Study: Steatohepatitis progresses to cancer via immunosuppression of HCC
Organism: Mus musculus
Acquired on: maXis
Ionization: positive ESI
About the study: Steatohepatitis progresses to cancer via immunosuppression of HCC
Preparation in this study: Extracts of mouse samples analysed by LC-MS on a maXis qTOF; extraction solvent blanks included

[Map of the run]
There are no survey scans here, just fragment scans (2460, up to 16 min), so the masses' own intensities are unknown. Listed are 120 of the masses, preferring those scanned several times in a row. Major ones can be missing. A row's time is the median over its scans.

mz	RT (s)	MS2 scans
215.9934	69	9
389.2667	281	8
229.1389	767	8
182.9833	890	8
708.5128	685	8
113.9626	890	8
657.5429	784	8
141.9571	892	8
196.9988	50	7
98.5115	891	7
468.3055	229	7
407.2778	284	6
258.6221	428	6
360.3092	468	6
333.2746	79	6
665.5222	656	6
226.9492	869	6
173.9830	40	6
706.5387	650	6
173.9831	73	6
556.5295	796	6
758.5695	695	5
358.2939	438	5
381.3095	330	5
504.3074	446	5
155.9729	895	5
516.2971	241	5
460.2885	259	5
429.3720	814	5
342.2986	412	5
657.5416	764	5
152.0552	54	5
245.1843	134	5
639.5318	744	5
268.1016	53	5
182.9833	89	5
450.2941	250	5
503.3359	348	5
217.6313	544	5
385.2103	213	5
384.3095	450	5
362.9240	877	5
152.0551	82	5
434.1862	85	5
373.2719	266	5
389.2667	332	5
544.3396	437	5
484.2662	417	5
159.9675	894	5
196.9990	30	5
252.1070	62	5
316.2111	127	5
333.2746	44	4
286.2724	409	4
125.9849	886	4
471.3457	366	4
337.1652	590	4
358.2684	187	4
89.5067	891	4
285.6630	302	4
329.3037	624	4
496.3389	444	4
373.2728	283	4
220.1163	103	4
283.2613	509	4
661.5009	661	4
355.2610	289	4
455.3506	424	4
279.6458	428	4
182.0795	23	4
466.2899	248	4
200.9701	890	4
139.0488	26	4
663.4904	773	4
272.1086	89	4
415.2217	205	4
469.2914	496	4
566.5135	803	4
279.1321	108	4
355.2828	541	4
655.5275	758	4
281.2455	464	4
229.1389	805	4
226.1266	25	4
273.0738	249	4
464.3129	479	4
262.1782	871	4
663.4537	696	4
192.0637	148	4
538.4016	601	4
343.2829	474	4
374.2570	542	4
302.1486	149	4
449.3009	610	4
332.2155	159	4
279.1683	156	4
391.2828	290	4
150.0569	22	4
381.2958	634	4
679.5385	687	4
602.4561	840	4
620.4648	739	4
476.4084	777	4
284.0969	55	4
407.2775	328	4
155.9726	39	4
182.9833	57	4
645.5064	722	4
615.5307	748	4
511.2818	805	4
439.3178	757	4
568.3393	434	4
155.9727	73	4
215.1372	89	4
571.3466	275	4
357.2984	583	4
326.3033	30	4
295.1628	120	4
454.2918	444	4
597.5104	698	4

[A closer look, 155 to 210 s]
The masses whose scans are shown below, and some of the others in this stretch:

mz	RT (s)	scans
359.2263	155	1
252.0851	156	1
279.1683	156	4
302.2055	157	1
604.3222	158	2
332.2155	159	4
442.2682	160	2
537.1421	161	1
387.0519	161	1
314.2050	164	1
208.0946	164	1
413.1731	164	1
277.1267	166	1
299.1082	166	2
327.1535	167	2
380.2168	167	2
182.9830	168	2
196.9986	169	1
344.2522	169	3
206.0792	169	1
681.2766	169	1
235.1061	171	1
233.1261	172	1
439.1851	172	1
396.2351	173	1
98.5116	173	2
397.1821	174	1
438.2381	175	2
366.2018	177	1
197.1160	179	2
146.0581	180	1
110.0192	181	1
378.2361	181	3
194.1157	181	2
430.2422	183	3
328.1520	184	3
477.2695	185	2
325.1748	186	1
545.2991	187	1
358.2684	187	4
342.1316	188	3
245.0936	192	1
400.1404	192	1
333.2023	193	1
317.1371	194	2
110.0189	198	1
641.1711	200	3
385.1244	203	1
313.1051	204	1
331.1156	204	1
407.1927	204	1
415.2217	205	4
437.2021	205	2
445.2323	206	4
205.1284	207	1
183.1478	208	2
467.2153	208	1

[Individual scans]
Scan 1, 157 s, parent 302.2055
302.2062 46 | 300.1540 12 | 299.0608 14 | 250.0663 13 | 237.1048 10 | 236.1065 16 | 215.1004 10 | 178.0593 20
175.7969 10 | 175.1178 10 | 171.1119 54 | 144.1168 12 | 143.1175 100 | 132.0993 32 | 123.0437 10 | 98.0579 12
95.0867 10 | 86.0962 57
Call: Likely formula C14H27N3O4 ([M+H]+, ion C14H28N3O4+). A better scan would help confirm this. (p = 0.92).
Candidates for C14H27N3O4 [M+H]+, with the chance of each:
Gly-Leu-Ile, CCC(C)C(NC(=O)C(CC(C)C)NC(=O)CN)C(=O)O: 6%
Gly-Leu-Leu, CC(C)CC(NC(=O)C(CC(C)C)NC(=O)CN)C(=O)O: 5%
CC(C)CC(N)C(=O)NCC(=O)NC(CC(C)C)C(=O)O: 4%
Gly-Ile-Leu, CCC(C)C(NC(=O)CN)C(=O)NC(CC(C)C)C(=O)O: 4%
Gly-Ile-Ile, CCC(C)C(NC(=O)C(NC(=O)CN)C(C)CC)C(=O)O: 4%
not listed: 77%

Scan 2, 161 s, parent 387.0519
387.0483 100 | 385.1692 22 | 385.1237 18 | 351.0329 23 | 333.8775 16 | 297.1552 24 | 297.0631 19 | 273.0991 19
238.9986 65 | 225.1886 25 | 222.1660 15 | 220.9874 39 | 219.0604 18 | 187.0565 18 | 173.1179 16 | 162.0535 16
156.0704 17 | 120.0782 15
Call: No formula scored well. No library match.

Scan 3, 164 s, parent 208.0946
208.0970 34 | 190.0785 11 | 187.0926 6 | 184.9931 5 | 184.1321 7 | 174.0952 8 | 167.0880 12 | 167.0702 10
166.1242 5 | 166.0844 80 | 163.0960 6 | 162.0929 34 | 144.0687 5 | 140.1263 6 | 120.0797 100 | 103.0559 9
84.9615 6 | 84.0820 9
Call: Losses from the precursor: C2H2O to 166.0844. [M+H]+ of C11H13NO3; best candidate, uncertain: N-acetylphenylalanine, CC(=O)NC(Cc1ccccc1)C(=O)O. (p = 0.57). Likely class: Carboxylic acids and derivatives. A better scan would help confirm this.
Candidates for C11H13NO3 [M+H]+, with the chance of each:
N-acetylphenylalanine, CC(=O)NC(Cc1ccccc1)C(=O)O: 57%
not listed: 43%

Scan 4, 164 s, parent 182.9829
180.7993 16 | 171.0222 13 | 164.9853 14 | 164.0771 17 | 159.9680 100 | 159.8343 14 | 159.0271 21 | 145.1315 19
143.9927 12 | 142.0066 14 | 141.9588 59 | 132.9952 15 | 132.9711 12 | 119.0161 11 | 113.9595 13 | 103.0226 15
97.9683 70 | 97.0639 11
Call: Likely inorganic or metal-containing ion. A better scan would help confirm this. (p = 0.76)

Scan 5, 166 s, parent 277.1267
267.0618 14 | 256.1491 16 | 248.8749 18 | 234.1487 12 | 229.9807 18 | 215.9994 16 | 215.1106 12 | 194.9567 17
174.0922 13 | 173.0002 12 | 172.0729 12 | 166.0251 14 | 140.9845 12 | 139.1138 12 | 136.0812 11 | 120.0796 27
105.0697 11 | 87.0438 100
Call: Low-mass fragments fit 105.0697 C8H9+, 87.0438 C4H7O2+. No formula scored well. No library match.

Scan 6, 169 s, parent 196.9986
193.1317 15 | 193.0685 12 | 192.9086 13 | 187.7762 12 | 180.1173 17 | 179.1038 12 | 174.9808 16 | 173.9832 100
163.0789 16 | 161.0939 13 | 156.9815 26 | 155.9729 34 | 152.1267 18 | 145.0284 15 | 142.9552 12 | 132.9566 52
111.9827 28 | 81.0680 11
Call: Likely inorganic or metal-containing ion. A better scan would help confirm this. (p = 0.78)

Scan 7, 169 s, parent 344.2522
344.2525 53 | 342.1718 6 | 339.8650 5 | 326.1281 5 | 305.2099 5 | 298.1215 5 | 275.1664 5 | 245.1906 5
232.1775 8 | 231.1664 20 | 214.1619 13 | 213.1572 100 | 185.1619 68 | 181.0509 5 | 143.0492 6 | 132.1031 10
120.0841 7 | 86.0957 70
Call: Likely formula C17H33N3O4 ([M+H]+, ion C17H34N3O4+). (p = 0.94) Likely class: Polypeptides.

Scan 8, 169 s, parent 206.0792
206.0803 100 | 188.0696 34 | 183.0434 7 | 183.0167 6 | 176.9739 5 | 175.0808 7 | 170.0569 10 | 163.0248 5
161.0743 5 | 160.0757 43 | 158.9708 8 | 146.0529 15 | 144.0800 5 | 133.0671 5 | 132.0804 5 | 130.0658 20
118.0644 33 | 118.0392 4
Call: Losses from the precursor: 2 H2O to 170.0569. Assigned ions: 188.0696 C11H10NO2+, 160.0757 C10H10NO+, 118.0644 C8H8N+. Ion formula probably C11H12NO3+. (p = 0.86). Likely class: Indoles and derivatives.
Candidates for C11H11NO3 [M+H]+, with the chance of each:
Indolelactic acid, O=C(O)C(O)Cc1c[nH]c2ccccc12: 35%
not listed: 65%

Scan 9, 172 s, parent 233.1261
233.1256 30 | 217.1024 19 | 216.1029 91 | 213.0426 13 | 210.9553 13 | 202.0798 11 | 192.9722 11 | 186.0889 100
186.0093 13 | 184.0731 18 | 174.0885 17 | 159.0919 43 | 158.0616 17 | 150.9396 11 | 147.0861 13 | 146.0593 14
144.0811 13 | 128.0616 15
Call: Fragment formulas: 186.0889 C12H12NO+, 174.0885 C11H12NO+. Ion formula probably C13H17N2O2+.

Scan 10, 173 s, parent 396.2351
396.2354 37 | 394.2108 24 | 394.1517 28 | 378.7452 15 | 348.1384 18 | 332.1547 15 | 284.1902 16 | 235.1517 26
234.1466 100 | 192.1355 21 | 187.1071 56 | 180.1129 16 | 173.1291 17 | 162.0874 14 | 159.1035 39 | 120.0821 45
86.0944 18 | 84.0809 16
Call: Low-mass fragments fit 86.0944 C5H12N+, 84.0809 C5H10N+. No formula scored well. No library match.

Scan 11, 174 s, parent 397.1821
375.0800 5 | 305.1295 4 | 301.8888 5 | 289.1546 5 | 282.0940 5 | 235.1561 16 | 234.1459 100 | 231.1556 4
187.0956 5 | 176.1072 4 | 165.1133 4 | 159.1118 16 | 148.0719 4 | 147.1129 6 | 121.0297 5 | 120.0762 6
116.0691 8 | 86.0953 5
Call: Ion formula probably C19H29N2O5S+. A better scan would help confirm this. (p = 0.61)

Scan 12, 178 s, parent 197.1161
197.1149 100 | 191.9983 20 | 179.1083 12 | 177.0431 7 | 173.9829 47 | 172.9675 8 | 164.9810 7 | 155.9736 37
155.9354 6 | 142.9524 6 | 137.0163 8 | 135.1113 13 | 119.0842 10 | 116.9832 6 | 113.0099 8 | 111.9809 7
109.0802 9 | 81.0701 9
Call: Ion formula probably C11H17O3+.

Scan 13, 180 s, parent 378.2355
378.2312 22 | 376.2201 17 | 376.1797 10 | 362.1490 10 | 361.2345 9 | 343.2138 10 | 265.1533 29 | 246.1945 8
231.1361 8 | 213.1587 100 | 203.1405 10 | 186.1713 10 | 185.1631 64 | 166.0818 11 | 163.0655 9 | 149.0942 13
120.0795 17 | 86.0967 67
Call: Ion formula probably C20H32N3O4+. A better scan would help confirm this. (p = 0.77).
Candidates for C20H31N3O4 [M+H]+, with the chance of each:
Ile-Val-Phe, CCC(C)C(N)C(=O)NC(C(=O)NC(Cc1ccccc1)C(=O)O)C(C)C: 4%
Val-Ile-Phe, CCC(C)C(NC(=O)C(N)C(C)C)C(=O)NC(Cc1ccccc1)C(=O)O: 4%
Leu-Val-Phe, CC(C)CC(N)C(=O)NC(C(=O)NC(Cc1ccccc1)C(=O)O)C(C)C: 4%
not listed: 88%

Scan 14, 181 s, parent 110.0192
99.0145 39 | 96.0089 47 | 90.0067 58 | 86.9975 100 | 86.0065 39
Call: Likely inorganic or metal-containing ion. A better scan would help confirm this. (p = 0.80)

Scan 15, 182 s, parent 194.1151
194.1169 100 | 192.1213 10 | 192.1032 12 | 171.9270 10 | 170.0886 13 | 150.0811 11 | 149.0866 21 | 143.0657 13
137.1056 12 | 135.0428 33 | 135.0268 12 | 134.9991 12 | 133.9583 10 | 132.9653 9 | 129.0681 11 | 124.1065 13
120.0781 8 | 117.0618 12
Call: The ion is C11H16NO2+. A better scan would help confirm this.

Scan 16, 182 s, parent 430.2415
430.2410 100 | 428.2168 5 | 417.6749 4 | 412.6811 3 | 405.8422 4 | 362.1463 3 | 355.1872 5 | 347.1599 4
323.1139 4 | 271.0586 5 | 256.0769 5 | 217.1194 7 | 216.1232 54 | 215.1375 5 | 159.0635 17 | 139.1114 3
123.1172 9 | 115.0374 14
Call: The ion is C21H36NO8+. A better scan would help confirm this.

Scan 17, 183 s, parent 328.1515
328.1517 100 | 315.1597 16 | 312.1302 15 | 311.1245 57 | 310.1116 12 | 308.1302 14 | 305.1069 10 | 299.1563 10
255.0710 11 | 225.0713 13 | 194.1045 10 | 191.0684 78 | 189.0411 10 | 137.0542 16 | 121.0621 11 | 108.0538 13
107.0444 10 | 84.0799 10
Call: Losses from the precursor: NH3 to 311.1245. Ion formula probably C19H22NO4+. A better scan would help confirm this.

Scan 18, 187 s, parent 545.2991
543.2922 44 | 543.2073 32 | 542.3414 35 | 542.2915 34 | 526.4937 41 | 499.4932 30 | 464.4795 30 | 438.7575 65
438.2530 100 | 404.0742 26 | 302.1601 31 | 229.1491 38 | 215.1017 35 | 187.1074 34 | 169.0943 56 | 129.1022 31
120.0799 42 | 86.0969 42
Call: Low-mass fragments fit 129.1022 C6H13N2O+, 120.0799 C8H10N+, 86.0969 C5H12N+. No formula scored well. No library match.

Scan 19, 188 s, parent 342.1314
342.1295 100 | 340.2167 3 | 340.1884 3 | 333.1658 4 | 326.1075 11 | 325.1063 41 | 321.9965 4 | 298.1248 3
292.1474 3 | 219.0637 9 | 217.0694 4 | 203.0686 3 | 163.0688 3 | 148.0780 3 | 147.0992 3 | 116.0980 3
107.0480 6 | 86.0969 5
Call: Ion formula probably C19H20NO5+. A better scan would help confirm this. (p = 0.80)

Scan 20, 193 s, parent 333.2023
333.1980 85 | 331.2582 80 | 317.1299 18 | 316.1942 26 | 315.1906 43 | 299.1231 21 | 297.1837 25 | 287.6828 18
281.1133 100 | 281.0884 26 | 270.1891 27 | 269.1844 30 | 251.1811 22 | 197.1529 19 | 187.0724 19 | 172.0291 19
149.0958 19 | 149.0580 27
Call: Losses from the precursor: H2O to 315.1906, CH2O2 + H2O to 269.1844. Low-mass fragments fit 149.0958 C10H13O+. No formula scored well. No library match.

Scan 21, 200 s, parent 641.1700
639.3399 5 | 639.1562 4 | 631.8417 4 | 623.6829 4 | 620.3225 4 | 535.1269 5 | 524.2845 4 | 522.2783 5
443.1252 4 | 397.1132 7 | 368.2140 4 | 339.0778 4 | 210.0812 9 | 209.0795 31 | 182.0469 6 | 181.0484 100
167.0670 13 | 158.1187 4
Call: Ion formula probably C28H33O17+. (p = 0.68)

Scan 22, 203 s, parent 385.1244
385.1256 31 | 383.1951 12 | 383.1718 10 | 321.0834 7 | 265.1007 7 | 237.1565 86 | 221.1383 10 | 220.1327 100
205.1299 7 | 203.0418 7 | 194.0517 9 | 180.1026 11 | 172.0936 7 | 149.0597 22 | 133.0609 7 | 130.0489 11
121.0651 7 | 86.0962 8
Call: Low-mass fragments fit 130.0489 C5H8NO3+, 86.0962 C5H12N+. Candidate ion formulas, none certain: C16H21N2O9+ 0.09. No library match.

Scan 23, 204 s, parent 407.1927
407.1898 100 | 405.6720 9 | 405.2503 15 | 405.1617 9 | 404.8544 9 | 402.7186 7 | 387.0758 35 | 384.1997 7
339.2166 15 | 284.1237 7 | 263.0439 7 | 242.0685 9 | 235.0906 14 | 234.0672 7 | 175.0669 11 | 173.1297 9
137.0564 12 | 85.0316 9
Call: The ion is C22H28N2NaO4+. This ion alone may not settle the call.

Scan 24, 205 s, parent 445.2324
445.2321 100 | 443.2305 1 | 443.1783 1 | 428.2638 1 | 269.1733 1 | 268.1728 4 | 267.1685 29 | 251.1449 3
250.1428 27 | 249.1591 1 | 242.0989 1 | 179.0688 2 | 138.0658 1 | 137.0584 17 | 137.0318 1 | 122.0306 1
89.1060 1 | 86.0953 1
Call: [M+H]+ of C24H32N2O6; best candidate, uncertain: JBIR-94, COc1cc(CCC(=O)NCCCCNC(=O)CCc2ccc(O)c(OC)c2)ccc1O. (p = 0.67). Likely class: Phenols.
Candidates for C24H32N2O6 [M+H]+, with the chance of each:
JBIR-94, COc1cc(CCC(=O)NCCCCNC(=O)CCc2ccc(O)c(OC)c2)ccc1O: 67%
not listed: 33%

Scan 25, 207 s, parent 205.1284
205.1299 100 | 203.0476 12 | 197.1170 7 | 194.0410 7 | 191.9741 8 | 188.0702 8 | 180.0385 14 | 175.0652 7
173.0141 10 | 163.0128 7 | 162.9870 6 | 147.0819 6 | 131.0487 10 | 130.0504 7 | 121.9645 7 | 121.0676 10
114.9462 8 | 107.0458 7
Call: Ion formula probably C10H18N2NaO+. A better scan would help confirm this.

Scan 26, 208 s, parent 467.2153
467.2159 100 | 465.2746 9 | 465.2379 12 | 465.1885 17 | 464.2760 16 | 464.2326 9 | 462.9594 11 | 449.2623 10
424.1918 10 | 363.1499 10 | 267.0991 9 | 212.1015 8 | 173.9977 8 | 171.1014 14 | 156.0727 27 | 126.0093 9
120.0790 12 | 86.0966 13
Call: Elutes with scan 24, and the two masses fit one molecule, C24H32N2O6, as [M+H]+ there and [M+Na]+ here. The ion is then C24H32N2NaO6+.

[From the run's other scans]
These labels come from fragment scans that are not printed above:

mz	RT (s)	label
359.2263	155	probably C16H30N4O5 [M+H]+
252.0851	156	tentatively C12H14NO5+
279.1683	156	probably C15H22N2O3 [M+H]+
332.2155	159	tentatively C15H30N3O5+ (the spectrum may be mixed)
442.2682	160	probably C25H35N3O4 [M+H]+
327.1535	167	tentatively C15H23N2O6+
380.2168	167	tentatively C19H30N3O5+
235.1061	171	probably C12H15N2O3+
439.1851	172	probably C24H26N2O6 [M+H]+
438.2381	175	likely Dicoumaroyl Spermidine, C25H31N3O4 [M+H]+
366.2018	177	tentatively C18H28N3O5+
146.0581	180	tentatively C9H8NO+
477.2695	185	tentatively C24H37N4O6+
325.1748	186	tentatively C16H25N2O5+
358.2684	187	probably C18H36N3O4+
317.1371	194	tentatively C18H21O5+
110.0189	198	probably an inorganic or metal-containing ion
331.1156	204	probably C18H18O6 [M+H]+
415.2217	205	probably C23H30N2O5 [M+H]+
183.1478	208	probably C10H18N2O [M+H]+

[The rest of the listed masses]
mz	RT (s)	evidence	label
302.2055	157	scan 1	probably C14H27N3O4 [M+H]+
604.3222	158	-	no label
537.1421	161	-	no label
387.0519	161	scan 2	no label
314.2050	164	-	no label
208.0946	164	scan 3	tentatively N-acetylphenylalanine, C11H13NO3 [M+H]+
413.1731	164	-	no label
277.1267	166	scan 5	no label
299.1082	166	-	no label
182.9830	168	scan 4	probably an inorganic or metal-containing ion
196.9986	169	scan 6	probably an inorganic or metal-containing ion
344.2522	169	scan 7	probably C17H33N3O4 [M+H]+
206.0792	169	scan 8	tentatively C11H12NO3+
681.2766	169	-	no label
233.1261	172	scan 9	tentatively C13H17N2O2+
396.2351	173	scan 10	no label
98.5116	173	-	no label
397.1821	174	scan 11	tentatively C19H29N2O5S+
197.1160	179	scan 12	tentatively C11H17O3+
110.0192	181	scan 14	probably an inorganic or metal-containing ion
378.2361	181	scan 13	tentatively C20H32N3O4+
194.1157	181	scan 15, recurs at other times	probably C11H16NO2+ (perhaps background, or a peak's tail)
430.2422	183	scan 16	probably C21H36NO8+
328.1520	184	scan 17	tentatively C19H22NO4+
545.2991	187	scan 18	no label
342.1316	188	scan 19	tentatively C19H20NO5+
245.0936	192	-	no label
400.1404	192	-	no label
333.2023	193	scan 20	no label
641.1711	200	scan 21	tentatively C28H33O17+
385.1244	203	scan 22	no label
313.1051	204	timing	probably [M+H-H2O]+ of the molecule that gives 331.1156 (C18H18O6)
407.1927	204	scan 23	probably C22H28N2NaO4+
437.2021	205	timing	probably [M+Na]+ of the molecule that gives 415.2217 (C23H30N2O5)
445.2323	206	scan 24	tentatively JBIR-94, C24H32N2O6 [M+H]+
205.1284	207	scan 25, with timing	probably [M+Na]+ of the molecule that gives 183.1478 (C10H18N2O)
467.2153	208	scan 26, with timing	probably [M+Na]+ of the molecule that gives 445.2323 (tentatively JBIR-94)

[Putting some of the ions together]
- At 204 s, 2 masses probably come from one molecule, C18H18O6: 331.1156 [M+H]+ and 313.1051 [M+H-H2O]+.
- At 205 s, 2 masses probably come from one molecule, C23H30N2O5: 415.2217 [M+H]+ and 437.2021 [M+Na]+.
- At 206 s, 2 masses probably come from one molecule, tentatively JBIR-94 (C24H32N2O6): 445.2323 [M+H]+ and 467.2153 [M+Na]+.
- At 208 s, 2 masses probably come from one molecule, C10H18N2O: 183.1478 [M+H]+ and 205.1284 [M+Na]+.